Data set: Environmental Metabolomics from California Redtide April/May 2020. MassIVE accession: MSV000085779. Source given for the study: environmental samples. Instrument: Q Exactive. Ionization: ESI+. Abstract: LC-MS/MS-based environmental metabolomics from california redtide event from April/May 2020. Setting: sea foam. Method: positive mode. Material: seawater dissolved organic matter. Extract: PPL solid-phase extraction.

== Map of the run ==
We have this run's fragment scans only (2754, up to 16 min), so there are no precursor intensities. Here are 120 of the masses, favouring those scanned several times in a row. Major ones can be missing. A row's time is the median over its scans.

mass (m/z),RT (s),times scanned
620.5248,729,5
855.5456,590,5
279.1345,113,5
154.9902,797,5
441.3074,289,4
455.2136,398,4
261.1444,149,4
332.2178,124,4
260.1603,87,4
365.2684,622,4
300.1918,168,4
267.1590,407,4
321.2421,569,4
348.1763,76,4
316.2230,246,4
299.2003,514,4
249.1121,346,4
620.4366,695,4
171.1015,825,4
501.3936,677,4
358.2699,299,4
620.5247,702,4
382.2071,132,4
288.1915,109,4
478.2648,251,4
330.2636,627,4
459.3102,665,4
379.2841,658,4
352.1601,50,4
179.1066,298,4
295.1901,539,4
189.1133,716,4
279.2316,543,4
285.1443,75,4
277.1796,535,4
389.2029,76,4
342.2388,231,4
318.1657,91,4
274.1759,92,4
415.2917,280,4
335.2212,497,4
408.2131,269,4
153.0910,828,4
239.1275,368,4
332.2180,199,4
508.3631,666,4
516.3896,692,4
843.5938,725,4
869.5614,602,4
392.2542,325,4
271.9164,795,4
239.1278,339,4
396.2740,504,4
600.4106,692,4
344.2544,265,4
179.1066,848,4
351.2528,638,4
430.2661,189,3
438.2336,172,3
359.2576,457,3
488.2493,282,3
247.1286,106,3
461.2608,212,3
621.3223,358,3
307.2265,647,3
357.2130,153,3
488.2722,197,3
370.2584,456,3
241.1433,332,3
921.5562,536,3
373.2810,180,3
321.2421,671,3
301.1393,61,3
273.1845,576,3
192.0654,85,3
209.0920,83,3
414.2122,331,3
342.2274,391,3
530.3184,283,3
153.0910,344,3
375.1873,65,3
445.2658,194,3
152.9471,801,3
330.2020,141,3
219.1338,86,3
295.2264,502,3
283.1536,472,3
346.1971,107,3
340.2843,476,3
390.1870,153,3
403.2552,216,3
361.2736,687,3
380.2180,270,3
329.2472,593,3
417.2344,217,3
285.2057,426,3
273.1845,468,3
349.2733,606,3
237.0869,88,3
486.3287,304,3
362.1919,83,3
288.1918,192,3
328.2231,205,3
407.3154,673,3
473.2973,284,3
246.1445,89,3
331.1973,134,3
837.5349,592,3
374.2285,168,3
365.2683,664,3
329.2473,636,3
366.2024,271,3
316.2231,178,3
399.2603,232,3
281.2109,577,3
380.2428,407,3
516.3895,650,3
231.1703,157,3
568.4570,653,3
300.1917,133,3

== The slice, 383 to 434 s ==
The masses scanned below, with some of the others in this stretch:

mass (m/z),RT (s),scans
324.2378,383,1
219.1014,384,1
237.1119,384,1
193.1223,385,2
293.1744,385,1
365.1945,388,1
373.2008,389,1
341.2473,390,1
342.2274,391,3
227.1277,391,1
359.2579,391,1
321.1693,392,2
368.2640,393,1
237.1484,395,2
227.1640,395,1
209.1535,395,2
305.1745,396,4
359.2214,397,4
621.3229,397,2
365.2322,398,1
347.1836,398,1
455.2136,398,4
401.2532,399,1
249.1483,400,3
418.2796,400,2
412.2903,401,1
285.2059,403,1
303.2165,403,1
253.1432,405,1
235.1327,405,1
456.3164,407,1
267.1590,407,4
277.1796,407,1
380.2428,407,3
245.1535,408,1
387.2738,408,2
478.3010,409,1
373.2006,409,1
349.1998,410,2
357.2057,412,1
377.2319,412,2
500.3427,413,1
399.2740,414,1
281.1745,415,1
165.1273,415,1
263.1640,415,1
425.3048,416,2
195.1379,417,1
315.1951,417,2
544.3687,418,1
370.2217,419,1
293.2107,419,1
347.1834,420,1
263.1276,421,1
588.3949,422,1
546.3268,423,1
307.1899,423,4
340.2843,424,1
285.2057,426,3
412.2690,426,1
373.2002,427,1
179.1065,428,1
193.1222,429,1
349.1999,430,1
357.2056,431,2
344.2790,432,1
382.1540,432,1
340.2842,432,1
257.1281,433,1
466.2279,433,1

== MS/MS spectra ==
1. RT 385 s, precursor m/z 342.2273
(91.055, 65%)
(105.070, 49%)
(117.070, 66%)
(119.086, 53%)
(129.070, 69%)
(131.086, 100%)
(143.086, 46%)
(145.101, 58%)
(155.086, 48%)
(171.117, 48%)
Ion formula C18H32NO5+; adduct and structure open. Confidence 1.00.
Fragment ions:
  171.117 C13H15+
  155.086 C12H11+
  143.086 C11H11+
  129.070 C10H9+
  119.086 C9H11+
  117.070 C9H9+
  105.070 C8H9+
  91.055 C7H7+

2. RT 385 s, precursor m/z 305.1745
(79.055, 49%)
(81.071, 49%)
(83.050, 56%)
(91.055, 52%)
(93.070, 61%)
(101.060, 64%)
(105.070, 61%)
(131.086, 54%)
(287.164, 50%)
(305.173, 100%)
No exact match. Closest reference: 12,15-dihydroxy-7-methyl-8-oxabicyclo[11.3.0]hexadeca-2,10-dien-9-one, CC1CCCC=CC2CC(O)CC2C(O)C=CC(=O)O1 ([M+H-H2O]+ 263.1642), shifted by +42.0106 (+C2H2O). Ion formula C18H25O4+. The link is tentative.
Fragment ions:
  305.173 C18H25O4+ precursor
  287.164 C18H23O3+ loss of H2O
  105.070 C8H9+
  93.070 C7H9+
  91.055 C7H7+
  83.050 C5H7O+
  81.071 C6H9+
  79.055 C6H7+

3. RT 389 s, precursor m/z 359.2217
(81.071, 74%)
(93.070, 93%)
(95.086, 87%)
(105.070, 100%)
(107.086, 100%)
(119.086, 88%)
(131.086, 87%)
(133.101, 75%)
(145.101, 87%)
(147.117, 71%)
Ion C22H31O4+, likely [M+H]+ of C22H30O4; structure open. Confidence 0.94.
Possible structures for C22H30O4 [M+H]+ (probability):
  Canrenoic acid, CC12CCC(=O)C=C1C=CC1C2CCC2(C)C1CCC2(O)CCC(=O)O 24%
  13-epi-13-J4-NeuroP, CCC1C(=O)C=CC1C=CC(O)CC=CCC=CCC=CCCC(=O)O 4%
  none of these 72%
Fragment ions:
  147.117 C11H15+
  119.086 C9H11+
  107.086 C8H11+
  105.070 C8H9+
  95.086 C7H11+
  93.070 C7H9+
  81.071 C6H9+

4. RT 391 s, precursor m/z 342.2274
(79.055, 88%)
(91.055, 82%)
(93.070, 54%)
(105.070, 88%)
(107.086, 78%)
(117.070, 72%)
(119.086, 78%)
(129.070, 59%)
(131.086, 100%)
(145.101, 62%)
Ion formula C18H32NO5+; adduct and structure open. Confidence 1.00.
Fragment ions:
  129.070 C10H9+
  119.086 C9H11+
  117.070 C9H9+
  107.086 C8H11+
  105.070 C8H9+
  93.070 C7H9+
  91.055 C7H7+
  79.055 C6H7+

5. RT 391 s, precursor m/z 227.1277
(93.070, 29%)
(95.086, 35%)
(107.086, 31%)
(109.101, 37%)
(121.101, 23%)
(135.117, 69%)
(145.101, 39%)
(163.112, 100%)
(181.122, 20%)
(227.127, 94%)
Ion C12H19O4+, likely [M+H]+ of C12H18O4; structure open. Confidence 0.86.
Fragment ions:
  227.127 C12H19O4+ precursor
  181.122 C11H17O2+ loss of CH2O2
  163.112 C11H15O+ loss of CH2O2 + H2O
  135.117 C10H15+ loss of C2H4O4
  109.101 C8H13+ loss of C4H6O4
  107.086 C8H11+ loss of C4H8O4
  95.086 C7H11+ loss of C5H8O4
  93.070 C7H9+ loss of C5H10O4

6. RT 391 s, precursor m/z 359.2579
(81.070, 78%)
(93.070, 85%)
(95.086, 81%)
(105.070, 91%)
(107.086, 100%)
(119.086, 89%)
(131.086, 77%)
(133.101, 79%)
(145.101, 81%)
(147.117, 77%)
Ion formula C23H35O3+; adduct and structure open. Confidence 1.00.
Fragment ions:
  147.117 C11H15+
  119.086 C9H11+
  107.086 C8H11+
  105.070 C8H9+
  95.086 C7H11+
  93.070 C7H9+
  81.070 C6H9+

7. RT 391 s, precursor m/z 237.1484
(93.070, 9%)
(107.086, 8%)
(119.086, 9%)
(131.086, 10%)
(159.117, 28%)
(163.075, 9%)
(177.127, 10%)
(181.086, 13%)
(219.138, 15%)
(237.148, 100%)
Ion C14H21O3+, likely [M+H]+ of C14H20O3; structure open. Confidence 0.88.
Fragment ions:
  237.148 C14H21O3+ precursor
  219.138 C14H19O2+ loss of H2O
  181.086 C10H13O3+ loss of C4H8
  177.127 C12H17O+ loss of C2H4O2
  163.075 C10H11O2+ loss of C4H10O
  159.117 C12H15+ loss of C2H6O3
  119.086 C9H11+ loss of C5H10O3
  107.086 C8H11+ loss of C6H10O3
  93.070 C7H9+ loss of C7H12O3

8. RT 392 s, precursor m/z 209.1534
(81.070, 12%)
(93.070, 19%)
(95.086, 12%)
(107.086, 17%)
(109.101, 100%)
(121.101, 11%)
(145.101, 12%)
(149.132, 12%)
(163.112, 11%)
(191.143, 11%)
Ion formula C13H21O2+; adduct and structure open. Confidence 1.00.
Fragment ions:
  191.143 C13H19O+ loss of H2O
  163.112 C11H15O+ loss of C2H6O
  149.132 C11H17+ loss of C2H4O2
  109.101 C8H13+ loss of C5H8O2
  107.086 C8H11+ loss of C5H10O2
  95.086 C7H11+ loss of C6H10O2
  93.070 C7H9+ loss of C6H12O2
  81.070 C6H9+ loss of C7H12O2

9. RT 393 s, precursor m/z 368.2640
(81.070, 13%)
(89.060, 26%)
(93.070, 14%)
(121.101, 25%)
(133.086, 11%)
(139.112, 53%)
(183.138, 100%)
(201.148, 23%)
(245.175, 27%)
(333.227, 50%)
Ion C17H38NO7+, likely [M+NH4]+ of C17H34O7; structure open. Confidence 1.00.
Fragment ions:
  333.227 C17H33O6+ loss of H2O + NH3
  201.148 C11H21O3+
  183.138 C11H19O2+
  139.112 C9H15O+
  93.070 C7H9+
  89.060 C4H9O2+
  81.070 C6H9+

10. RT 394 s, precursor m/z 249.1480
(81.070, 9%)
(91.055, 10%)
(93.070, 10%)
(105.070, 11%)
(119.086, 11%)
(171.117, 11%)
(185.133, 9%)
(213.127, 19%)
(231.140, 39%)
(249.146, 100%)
Losses from the precursor: 2 H2O to 213.127, CH2O2 + H2O to 185.133. Low-mass fragments fit 171.117 C13H15+, 119.086 C9H11+, 105.070 C8H9+, 93.070 C7H9+, 91.055 C7H7+, 81.070 C6H9+. Formula: undetermined. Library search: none.

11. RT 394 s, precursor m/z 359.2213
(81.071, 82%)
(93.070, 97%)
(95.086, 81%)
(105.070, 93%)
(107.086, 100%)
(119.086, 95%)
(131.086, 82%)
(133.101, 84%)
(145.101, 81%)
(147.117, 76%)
Ion C22H31O4+, likely [M+H]+ of C22H30O4; structure open. Confidence 0.94.
Possible structures for C22H30O4 [M+H]+ (probability):
  Canrenoic acid, CC12CCC(=O)C=C1C=CC1C2CCC2(C)C1CCC2(O)CCC(=O)O 24%
  13-epi-13-J4-NeuroP, CCC1C(=O)C=CC1C=CC(O)CC=CCC=CCC=CCCC(=O)O 4%
  none of these 72%
Fragment ions:
  147.117 C11H15+
  119.086 C9H11+
  107.086 C8H11+
  105.070 C8H9+
  95.086 C7H11+
  93.070 C7H9+
  81.071 C6H9+

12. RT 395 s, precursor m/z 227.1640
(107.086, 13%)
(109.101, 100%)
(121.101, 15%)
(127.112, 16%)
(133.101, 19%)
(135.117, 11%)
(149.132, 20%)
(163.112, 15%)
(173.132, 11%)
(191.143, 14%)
Ion C13H23O3+, likely [M+H]+ of C13H22O3; structure open. Confidence 0.90.
Fragment ions:
  191.143 C13H19O+ loss of 2 H2O
  173.132 C13H17+ loss of 3 H2O
  163.112 C11H15O+
  149.132 C11H17+ loss of C2H6O3
  135.117 C10H15+ loss of C3H8O3
  127.112 C8H15O+ loss of C5H8O2
  109.101 C8H13+ loss of C5H10O3
  107.086 C8H11+ loss of C5H12O3

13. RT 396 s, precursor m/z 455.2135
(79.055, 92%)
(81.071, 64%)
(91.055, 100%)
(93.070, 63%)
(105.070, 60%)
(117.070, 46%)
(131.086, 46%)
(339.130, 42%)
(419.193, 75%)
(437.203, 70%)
Losses from the precursor: H2O to 437.203, 2 H2O to 419.193. Low-mass fragments fit 117.070 C9H9+, 105.070 C8H9+, 93.070 C7H9+, 91.055 C7H7+. Formula: undetermined. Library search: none.

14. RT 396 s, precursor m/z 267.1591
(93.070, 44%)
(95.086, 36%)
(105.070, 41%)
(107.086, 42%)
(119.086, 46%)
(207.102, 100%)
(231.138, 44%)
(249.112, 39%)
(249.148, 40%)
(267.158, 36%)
Ion formula C15H23O4+; adduct and structure open. Confidence 1.00.
Fragment ions:
  267.158 C15H23O4+ precursor
  249.148 C15H21O3+ loss of H2O
  231.138 C15H19O2+ loss of 2 H2O
  207.102 C12H15O3+ loss of C3H8O
  119.086 C9H11+ loss of C6H12O4
  107.086 C8H11+ loss of C7H12O4
  105.070 C8H9+ loss of C7H14O4
  95.086 C7H11+ loss of C8H12O4
  93.070 C7H9+ loss of C8H14O4

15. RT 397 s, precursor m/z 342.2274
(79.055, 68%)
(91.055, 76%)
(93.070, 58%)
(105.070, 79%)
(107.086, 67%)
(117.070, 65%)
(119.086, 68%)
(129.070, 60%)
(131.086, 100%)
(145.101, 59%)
Ion C18H32NO5+, likely [M+NH4]+ of C18H28O5; structure open. Confidence 0.99.
Fragment ions:
  129.070 C10H9+
  119.086 C9H11+
  117.070 C9H9+
  107.086 C8H11+
  105.070 C8H9+
  93.070 C7H9+
  91.055 C7H7+
  79.055 C6H7+

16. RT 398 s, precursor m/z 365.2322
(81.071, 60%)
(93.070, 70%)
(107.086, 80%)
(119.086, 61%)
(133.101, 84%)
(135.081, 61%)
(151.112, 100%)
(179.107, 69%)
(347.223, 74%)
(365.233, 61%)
Ion formula C21H33O5+; adduct and structure open. Confidence 1.00.
Fragment ions:
  365.233 C21H33O5+ precursor
  347.223 C21H31O4+ loss of H2O
  179.107 C11H15O2+ loss of C10H18O3
  151.112 C10H15O+
  135.081 C9H11O+
  119.086 C9H11+
  107.086 C8H11+
  93.070 C7H9+
  81.071 C6H9+

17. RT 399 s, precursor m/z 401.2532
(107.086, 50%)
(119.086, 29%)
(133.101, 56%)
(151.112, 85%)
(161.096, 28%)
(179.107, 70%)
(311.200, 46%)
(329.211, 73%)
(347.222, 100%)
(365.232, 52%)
Ion C21H37O7+, likely [M+H]+ of C21H36O7; structure open. Confidence 0.97.
Fragment ions:
  365.232 C21H33O5+ loss of 2 H2O
  347.222 C21H31O4+ loss of 3 H2O
  329.211 C21H29O3+
  311.200 C21H27O2+
  179.107 C11H15O2+
  161.096 C11H13O+
  151.112 C10H15O+
  119.086 C9H11+
  107.086 C8H11+

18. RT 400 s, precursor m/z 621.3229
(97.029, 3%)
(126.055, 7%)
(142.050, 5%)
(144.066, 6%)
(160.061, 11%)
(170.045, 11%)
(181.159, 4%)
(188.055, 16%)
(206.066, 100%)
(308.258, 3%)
Low-mass fragments fit 170.045 C7H8NO4+, 160.061 C6H10NO4+, 144.066 C6H10NO3+, 126.055 C6H8NO2+. Formula: undetermined. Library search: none.

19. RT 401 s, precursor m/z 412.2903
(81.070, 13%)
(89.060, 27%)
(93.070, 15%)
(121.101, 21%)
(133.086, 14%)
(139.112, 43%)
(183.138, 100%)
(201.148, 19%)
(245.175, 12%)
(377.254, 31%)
Ion C19H42NO8+, likely [M+NH4]+ of C19H38O8; structure open. Confidence 0.76.
Fragment ions:
  377.254 C19H37O7+ loss of H2O + NH3
  201.148 C11H21O3+
  183.138 C11H19O2+
  139.112 C9H15O+
  93.070 C7H9+
  89.060 C4H9O2+
  81.070 C6H9+

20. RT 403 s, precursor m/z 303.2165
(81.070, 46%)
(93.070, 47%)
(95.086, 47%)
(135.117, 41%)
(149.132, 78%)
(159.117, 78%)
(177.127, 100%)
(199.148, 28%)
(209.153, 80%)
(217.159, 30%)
Ion C16H31O5+, likely [M+H]+ of C16H30O5; structure open. Confidence 0.85.
Fragment ions:
  217.159 C15H21O+
  209.153 C13H21O2+
  199.148 C15H19+
  159.117 C12H15+
  149.132 C11H17+
  135.117 C10H15+
  95.086 C7H11+
  93.070 C7H9+
  81.070 C6H9+

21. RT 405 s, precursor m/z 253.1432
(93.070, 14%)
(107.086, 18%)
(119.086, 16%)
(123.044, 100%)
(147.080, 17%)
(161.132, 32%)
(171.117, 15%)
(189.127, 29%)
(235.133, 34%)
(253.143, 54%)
Ion formula C14H21O4+; adduct and structure open. Confidence 1.00.
Fragment ions:
  253.143 C14H21O4+ precursor
  235.133 C14H19O3+ loss of H2O
  189.127 C13H17O+ loss of CH2O2 + H2O
  171.117 C13H15+
  161.132 C12H17+ loss of C2H4O4
  147.080 C10H11O+ loss of C4H10O3
  123.044 C7H7O2+ loss of C7H14O2
  119.086 C9H11+ loss of C5H10O4
  107.086 C8H11+ loss of C6H10O4
  93.070 C7H9+ loss of C7H12O4

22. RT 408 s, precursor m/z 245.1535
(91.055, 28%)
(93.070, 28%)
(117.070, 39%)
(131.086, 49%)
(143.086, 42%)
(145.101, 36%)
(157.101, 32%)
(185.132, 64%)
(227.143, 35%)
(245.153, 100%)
Losses from the precursor: H2O to 227.143, C2H4O2 to 185.132. Low-mass fragments fit 157.101 C12H13+, 143.086 C11H11+, 117.070 C9H9+, 93.070 C7H9+, 91.055 C7H7+. Formula: undetermined. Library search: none.

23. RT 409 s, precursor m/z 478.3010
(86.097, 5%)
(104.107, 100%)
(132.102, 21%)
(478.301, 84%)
Low-mass fragments fit 132.102 C6H14NO2+, 104.107 C5H14NO+. Candidate ion formulas, none certain: C23H44NO9+, score 0.89. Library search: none.

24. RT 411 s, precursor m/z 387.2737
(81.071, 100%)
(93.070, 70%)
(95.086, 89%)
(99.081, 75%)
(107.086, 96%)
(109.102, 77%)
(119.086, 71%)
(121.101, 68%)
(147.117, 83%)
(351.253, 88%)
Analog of 13,14-dihydro Prostaglandin F1-alpha (CCCCCC(O)CCC1C(O)CC(O)C1CCCCCCC(=O)O); mass difference +27.9949, +CO. Formula C21H38O6, [M+H]+. The scaffold is a hypothesis.
Fragment ions:
  351.253 C21H35O4+ loss of 2 H2O
  147.117 C11H15+
  119.086 C9H11+
  109.102 C8H13+
  107.086 C8H11+
  99.081 C6H11O+
  95.086 C7H11+
  93.070 C7H9+
  81.071 C6H9+

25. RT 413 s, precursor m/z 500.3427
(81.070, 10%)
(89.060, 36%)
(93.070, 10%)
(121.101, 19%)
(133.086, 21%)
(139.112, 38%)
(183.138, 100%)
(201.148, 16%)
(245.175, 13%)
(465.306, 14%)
Ion C23H50NO10+, likely [M+NH4]+ of C23H46O10; structure open. Confidence 0.99.
Fragment ions:
  465.306 C23H45O9+ loss of H2O + NH3
  245.175 C13H25O4+
  201.148 C11H21O3+
  183.138 C11H19O2+
  139.112 C9H15O+
  93.070 C7H9+
  89.060 C4H9O2+
  81.070 C6H9+

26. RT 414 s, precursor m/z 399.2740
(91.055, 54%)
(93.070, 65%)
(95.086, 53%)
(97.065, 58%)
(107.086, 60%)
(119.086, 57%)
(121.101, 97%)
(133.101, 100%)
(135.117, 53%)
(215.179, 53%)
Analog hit: Lagochilin | CC1CCC2C(C)(CO)C(O)CCC2(C)C12CCC(CO)(CCO)O2 | [M+H]+ | delta +42.0106 | +C2H2O. Ion C22H39O6+, neutral C22H38O6. The scaffold is a hypothesis.
Fragment ions:
  135.117 C10H15+
  119.086 C9H11+
  107.086 C8H11+
  97.065 C6H9O+
  95.086 C7H11+
  93.070 C7H9+
  91.055 C7H7+

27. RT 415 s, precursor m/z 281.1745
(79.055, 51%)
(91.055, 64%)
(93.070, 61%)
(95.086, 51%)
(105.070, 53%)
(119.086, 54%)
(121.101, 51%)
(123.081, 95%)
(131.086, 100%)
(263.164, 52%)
Ion formula C16H25O4+; adduct and structure open. Confidence 1.00.
Fragment ions:
  263.164 C16H23O3+ loss of H2O
  119.086 C9H11+ loss of C7H14O4
  105.070 C8H9+ loss of C8H16O4
  95.086 C7H11+ loss of C9H14O4
  93.070 C7H9+ loss of C9H16O4
  91.055 C7H7+ loss of C9H18O4
  79.055 C6H7+

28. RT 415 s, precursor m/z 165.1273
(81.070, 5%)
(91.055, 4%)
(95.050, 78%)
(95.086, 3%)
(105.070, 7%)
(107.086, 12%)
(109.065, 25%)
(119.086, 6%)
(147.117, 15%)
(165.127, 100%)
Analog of Cashmeran (CC1C(C)(C)C2=C(C(=O)CCC2)C1(C)C); mass difference -42.0470, -C3H6. Likely C11H16O, observed as [M+H]+. Treat the relationship as a lead only.
Fragment ions:
  165.127 C11H17O+ precursor
  147.117 C11H15+ loss of H2O
  119.086 C9H11+ loss of C2H6O
  109.065 C7H9O+ loss of C4H8
  107.086 C8H11+ loss of C3H6O
  105.070 C8H9+ loss of C3H8O
  95.086 C7H11+ loss of C4H6O
  95.050 C6H7O+ loss of C5H10
  91.055 C7H7+ loss of C4H10O
  81.070 C6H9+ loss of C5H8O

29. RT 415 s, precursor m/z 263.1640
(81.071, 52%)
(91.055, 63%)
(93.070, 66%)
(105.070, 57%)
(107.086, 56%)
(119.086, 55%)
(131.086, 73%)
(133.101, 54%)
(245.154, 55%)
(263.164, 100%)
Ion formula C16H23O3+; adduct and structure open. Confidence 1.00.
Fragment ions:
  263.164 C16H23O3+ precursor
  245.154 C16H21O2+ loss of H2O
  119.086 C9H11+ loss of C7H12O3
  107.086 C8H11+ loss of C8H12O3
  105.070 C8H9+ loss of C8H14O3
  93.070 C7H9+ loss of C9H14O3
  91.055 C7H7+ loss of C9H16O3
  81.071 C6H9+ loss of C10H14O3

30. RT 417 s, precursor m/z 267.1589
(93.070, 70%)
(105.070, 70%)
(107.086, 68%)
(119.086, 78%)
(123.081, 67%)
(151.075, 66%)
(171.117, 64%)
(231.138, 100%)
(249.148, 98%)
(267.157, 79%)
Losses from the precursor: 2 H2O to 231.138. Low-mass fragments fit 119.086 C9H11+, 107.086 C8H11+, 105.070 C8H9+, 93.070 C7H9+. Formula: undetermined. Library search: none.

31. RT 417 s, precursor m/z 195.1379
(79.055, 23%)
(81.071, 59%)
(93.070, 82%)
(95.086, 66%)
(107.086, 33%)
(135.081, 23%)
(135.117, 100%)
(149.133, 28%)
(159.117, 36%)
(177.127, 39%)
Ion formula C12H19O2+; adduct and structure open. Confidence 1.00.
Fragment ions:
  177.127 C12H17O+ loss of H2O
  159.117 C12H15+ loss of 2 H2O
  149.133 C11H17+ loss of CH2O2
  135.117 C10H15+ loss of C2H4O2
  135.081 C9H11O+ loss of C3H8O
  107.086 C8H11+ loss of C4H8O2
  95.086 C7H11+ loss of C5H8O2
  93.070 C7H9+ loss of C5H10O2
  81.071 C6H9+ loss of C6H10O2
  79.055 C6H7+ loss of C6H12O2

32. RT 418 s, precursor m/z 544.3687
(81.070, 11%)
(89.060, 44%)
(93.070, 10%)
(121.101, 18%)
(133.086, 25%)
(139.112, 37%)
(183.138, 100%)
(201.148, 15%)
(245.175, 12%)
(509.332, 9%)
Ion C25H54NO11+, likely [M+NH4]+ of C25H50O11; structure open. Confidence 0.99.
Fragment ions:
  509.332 C25H49O10+ loss of H2O + NH3
  245.175 C13H25O4+
  201.148 C11H21O3+
  183.138 C11H19O2+
  139.112 C9H15O+
  93.070 C7H9+
  89.060 C4H9O2+
  81.070 C6H9+

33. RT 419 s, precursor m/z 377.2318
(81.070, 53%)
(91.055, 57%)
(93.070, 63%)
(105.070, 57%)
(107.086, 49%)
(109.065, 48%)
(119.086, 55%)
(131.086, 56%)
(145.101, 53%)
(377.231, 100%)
Ion C22H33O5+, likely [M+H]+ of C22H32O5; structure open. Confidence 0.81.
Fragment ions:
  377.231 C22H33O5+ precursor
  119.086 C9H11+
  109.065 C7H9O+
  107.086 C8H11+
  105.070 C8H9+
  93.070 C7H9+
  91.055 C7H7+
  81.070 C6H9+

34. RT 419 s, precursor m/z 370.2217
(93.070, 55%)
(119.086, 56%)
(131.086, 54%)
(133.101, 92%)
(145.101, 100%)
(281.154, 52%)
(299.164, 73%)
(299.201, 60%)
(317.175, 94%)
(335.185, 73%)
Ion C19H32NO6+, likely [M+NH4]+ of C19H28O6; structure open. Confidence 0.97.
Fragment ions:
  335.185 C19H27O5+ loss of H2O + NH3
  317.175 C19H25O4+ loss of 2 H2O + NH3
  299.164 C19H23O3+
  281.154 C19H21O2+
  119.086 C9H11+
  93.070 C7H9+

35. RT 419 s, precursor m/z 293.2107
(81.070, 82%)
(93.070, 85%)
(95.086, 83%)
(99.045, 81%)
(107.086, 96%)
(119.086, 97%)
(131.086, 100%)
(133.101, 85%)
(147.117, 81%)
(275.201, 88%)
Tentatively the lipid FA 18:4;O (C18H28O3, [M+H]+). Confidence 0.58.
Fragment ions:
  275.201 C18H27O2+ loss of H2O
  147.117 C11H15+ loss of C7H14O3
  119.086 C9H11+ loss of C9H18O3
  107.086 C8H11+ loss of C10H18O3
  99.045 C5H7O2+ loss of C13H22O
  95.086 C7H11+ loss of C11H18O3
  93.070 C7H9+
  81.070 C6H9+

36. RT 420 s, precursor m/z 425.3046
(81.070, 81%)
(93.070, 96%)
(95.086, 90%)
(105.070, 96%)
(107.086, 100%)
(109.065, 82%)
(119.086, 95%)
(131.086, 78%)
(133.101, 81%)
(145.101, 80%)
Ion formula C28H41O3+; adduct and structure open. Confidence 1.00.
Fragment ions:
  119.086 C9H11+
  109.065 C7H9O+
  107.086 C8H11+
  105.070 C8H9+
  95.086 C7H11+
  93.070 C7H9+
  81.070 C6H9+

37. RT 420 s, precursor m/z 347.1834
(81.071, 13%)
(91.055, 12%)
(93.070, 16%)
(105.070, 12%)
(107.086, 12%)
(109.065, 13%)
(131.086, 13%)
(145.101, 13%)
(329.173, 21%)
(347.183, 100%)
Ion formula probably C18H28NaO5+. This ion alone may not settle the call. Confidence 0.85.
Fragment ions:
  347.183 C18H28NaO5+ precursor
  329.173 C18H26NaO4+ loss of H2O
  109.065 C7H9O+
  107.086 C8H11+
  105.070 C8H9+
  93.070 C7H9+
  91.055 C7H7+
  81.071 C6H9+

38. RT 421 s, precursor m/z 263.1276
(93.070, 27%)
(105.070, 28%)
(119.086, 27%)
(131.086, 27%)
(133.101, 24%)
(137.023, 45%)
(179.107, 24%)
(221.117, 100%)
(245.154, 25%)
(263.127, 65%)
Ion formula C15H19O4+; adduct and structure open. Confidence 1.00.
Fragment ions:
  263.127 C15H19O4+ precursor
  221.117 C13H17O3+ loss of C2H2O
  179.107 C11H15O2+ loss of C4H4O2
  137.023 C7H5O3+ loss of C8H14O
  119.086 C9H11+ loss of C6H8O4
  105.070 C8H9+ loss of C7H10O4
  93.070 C7H9+ loss of C8H10O4

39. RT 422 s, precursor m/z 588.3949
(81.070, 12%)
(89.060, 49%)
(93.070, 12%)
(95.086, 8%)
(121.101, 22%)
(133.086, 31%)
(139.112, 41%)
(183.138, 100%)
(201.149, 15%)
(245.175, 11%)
Ion C27H58NO12+, likely [M+NH4]+ of C27H54O12; structure open. Confidence 0.99.
Fragment ions:
  245.175 C13H25O4+
  201.149 C11H21O3+
  183.138 C11H19O2+
  139.112 C9H15O+
  95.086 C7H11+
  93.070 C7H9+
  89.060 C4H9O2+
  81.070 C6H9+

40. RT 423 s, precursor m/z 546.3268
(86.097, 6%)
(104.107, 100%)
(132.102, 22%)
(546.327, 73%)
Low-mass fragments fit 132.102 C6H14NO2+, 104.107 C5H14NO+, 86.097 C5H12N+. Candidate ion formulas, none certain: C27H48NO10+, score 0.89. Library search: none.

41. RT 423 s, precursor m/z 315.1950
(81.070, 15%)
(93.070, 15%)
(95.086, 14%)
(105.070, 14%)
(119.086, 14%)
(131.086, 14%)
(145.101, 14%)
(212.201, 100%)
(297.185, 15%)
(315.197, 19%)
Ion formula C20H27O3+; adduct and structure open. Confidence 0.99.
Fragment ions:
  315.197 C20H27O3+ precursor
  297.185 C20H25O2+ loss of H2O
  119.086 C9H11+ loss of C11H16O3
  105.070 C8H9+
  95.086 C7H11+
  93.070 C7H9+
  81.070 C6H9+

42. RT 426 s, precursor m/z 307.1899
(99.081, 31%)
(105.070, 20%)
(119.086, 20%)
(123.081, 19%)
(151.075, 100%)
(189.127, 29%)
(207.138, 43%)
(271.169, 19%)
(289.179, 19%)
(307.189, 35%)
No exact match. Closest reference: FA 18:4+1O, CCC=CCC1C(=O)C=CC1CCCCCCCC(=O)O ([M+H-H2O]+ 275.2006), shifted by +31.9898 (+O2). Ion formula C18H27O4+. The formula is firmer than the structure.
Fragment ions:
  307.189 C18H27O4+ precursor
  271.169 C18H23O2+ loss of 2 H2O
  207.138 C13H19O2+ loss of C5H8O2
  151.075 C9H11O2+ loss of C9H16O2
  119.086 C9H11+ loss of C9H16O4
  105.070 C8H9+

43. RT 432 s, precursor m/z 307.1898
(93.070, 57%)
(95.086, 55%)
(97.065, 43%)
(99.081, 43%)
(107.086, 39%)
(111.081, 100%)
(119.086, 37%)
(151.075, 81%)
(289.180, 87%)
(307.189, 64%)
Ion formula C18H27O4+; adduct and structure open. Confidence 0.99.
Fragment ions:
  307.189 C18H27O4+ precursor
  289.180 C18H25O3+ loss of H2O
  151.075 C9H11O2+ loss of C9H16O2
  119.086 C9H11+ loss of C9H16O4
  111.081 C7H11O+ loss of C11H16O3
  107.086 C8H11+
  99.081 C6H11O+
  97.065 C6H9O+
  95.086 C7H11+
  93.070 C7H9+

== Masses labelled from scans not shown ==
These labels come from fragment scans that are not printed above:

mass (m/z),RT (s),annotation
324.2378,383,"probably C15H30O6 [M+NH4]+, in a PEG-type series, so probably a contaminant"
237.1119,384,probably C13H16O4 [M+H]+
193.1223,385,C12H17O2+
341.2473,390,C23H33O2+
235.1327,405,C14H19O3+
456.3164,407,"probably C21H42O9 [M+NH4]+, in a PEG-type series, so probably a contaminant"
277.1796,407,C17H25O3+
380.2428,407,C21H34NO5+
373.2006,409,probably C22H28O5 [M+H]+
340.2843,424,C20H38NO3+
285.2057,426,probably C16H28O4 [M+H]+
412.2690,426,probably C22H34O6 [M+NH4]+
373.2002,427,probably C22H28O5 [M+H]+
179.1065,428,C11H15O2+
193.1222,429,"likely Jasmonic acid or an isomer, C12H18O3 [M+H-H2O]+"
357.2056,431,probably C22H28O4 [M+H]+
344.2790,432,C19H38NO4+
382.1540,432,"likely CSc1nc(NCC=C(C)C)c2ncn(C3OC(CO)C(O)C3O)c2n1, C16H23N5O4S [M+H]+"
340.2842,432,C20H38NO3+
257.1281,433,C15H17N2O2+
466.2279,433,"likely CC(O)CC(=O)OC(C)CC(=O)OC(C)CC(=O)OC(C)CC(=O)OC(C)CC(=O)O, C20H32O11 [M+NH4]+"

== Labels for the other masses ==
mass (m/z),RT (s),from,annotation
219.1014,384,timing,probably [M+H-H2O]+ of the molecule that gives 237.1119 (C13H16O4)
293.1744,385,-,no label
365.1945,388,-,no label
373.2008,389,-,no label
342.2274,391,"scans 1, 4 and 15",probably C18H28O5 [M+NH4]+
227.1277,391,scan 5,probably C12H18O4 [M+H]+
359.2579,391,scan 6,C23H35O3+
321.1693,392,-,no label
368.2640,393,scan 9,"probably C17H34O7 [M+NH4]+, in a PEG-type series, so probably a contaminant"
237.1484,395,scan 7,probably C14H20O3 [M+H]+
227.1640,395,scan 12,probably C13H22O3 [M+H]+
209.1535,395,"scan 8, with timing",probably [M+H-H2O]+ of the molecule that gives 227.1640 (C13H22O3)
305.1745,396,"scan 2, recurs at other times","C18H25O4+ (perhaps background, or a peak's tail)"
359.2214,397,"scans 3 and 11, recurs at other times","probably C22H30O4 [M+H]+ (perhaps background, or a peak's tail)"
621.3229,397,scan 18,no label
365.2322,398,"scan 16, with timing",probably [M+H-2H2O]+ of the molecule that gives 401.2532 (C21H36O7)
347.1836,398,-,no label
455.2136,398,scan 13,no label
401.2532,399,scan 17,probably C21H36O7 [M+H]+
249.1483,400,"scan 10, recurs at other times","no label (perhaps background, or a peak's tail)"
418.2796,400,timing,probably [M+NH4]+ of the molecule that gives 401.2532 (C21H36O7)
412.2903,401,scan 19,"probably C19H38O8 [M+NH4]+, in a PEG-type series, so probably a contaminant"
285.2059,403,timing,probably [M+H-H2O]+ of the molecule that gives 303.2165 (C16H30O5)
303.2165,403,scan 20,probably C16H30O5 [M+H]+
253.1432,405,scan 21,C14H21O4+
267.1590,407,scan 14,C15H23O4+
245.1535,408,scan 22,no label
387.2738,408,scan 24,probably C21H38O6 [M+H]+
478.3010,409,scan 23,no label
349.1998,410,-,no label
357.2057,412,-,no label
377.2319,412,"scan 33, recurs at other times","probably C22H32O5 [M+H]+ (perhaps background, or a peak's tail)"
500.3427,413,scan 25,"probably C23H46O10 [M+NH4]+, in a PEG-type series, so probably a contaminant"
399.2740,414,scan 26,probably C22H38O6 [M+H]+
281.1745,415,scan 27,C16H25O4+
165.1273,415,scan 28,probably C11H16O [M+H]+
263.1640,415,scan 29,C16H23O3+
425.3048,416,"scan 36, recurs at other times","C28H41O3+ (perhaps background, or a peak's tail)"
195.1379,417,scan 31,C12H19O2+
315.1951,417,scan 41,C20H27O3+
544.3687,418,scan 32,"probably C25H50O11 [M+NH4]+, in a PEG-type series, so probably a contaminant"
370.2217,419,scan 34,probably C19H28O6 [M+NH4]+
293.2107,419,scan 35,"tentatively FA 18:4;O, C18H28O3 [M+H]+"
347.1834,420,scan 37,tentatively C18H28NaO5+
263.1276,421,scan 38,C15H19O4+
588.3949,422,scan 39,"probably C27H54O12 [M+NH4]+, in a PEG-type series, so probably a contaminant"
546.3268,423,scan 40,no label
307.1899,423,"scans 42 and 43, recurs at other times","C18H27O4+ (perhaps background, or a peak's tail)"
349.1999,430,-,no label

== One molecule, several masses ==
- At 384 s, 2 masses probably come from one molecule, C13H16O4: 237.1119 [M+H]+ and 219.1014 [M+H-H2O]+.
- At 395 s, 2 masses probably come from one molecule, C13H22O3: 227.1640 [M+H]+ and 209.1535 [M+H-H2O]+.
- At 399 s, 3 masses probably come from one molecule, C21H36O7: 401.2532 [M+H]+, 418.2796 [M+NH4]+ and 365.2322 [M+H-2H2O]+.
- At 403 s, 2 masses probably come from one molecule, C16H30O5: 303.2165 [M+H]+ and 285.2059 [M+H-H2O]+.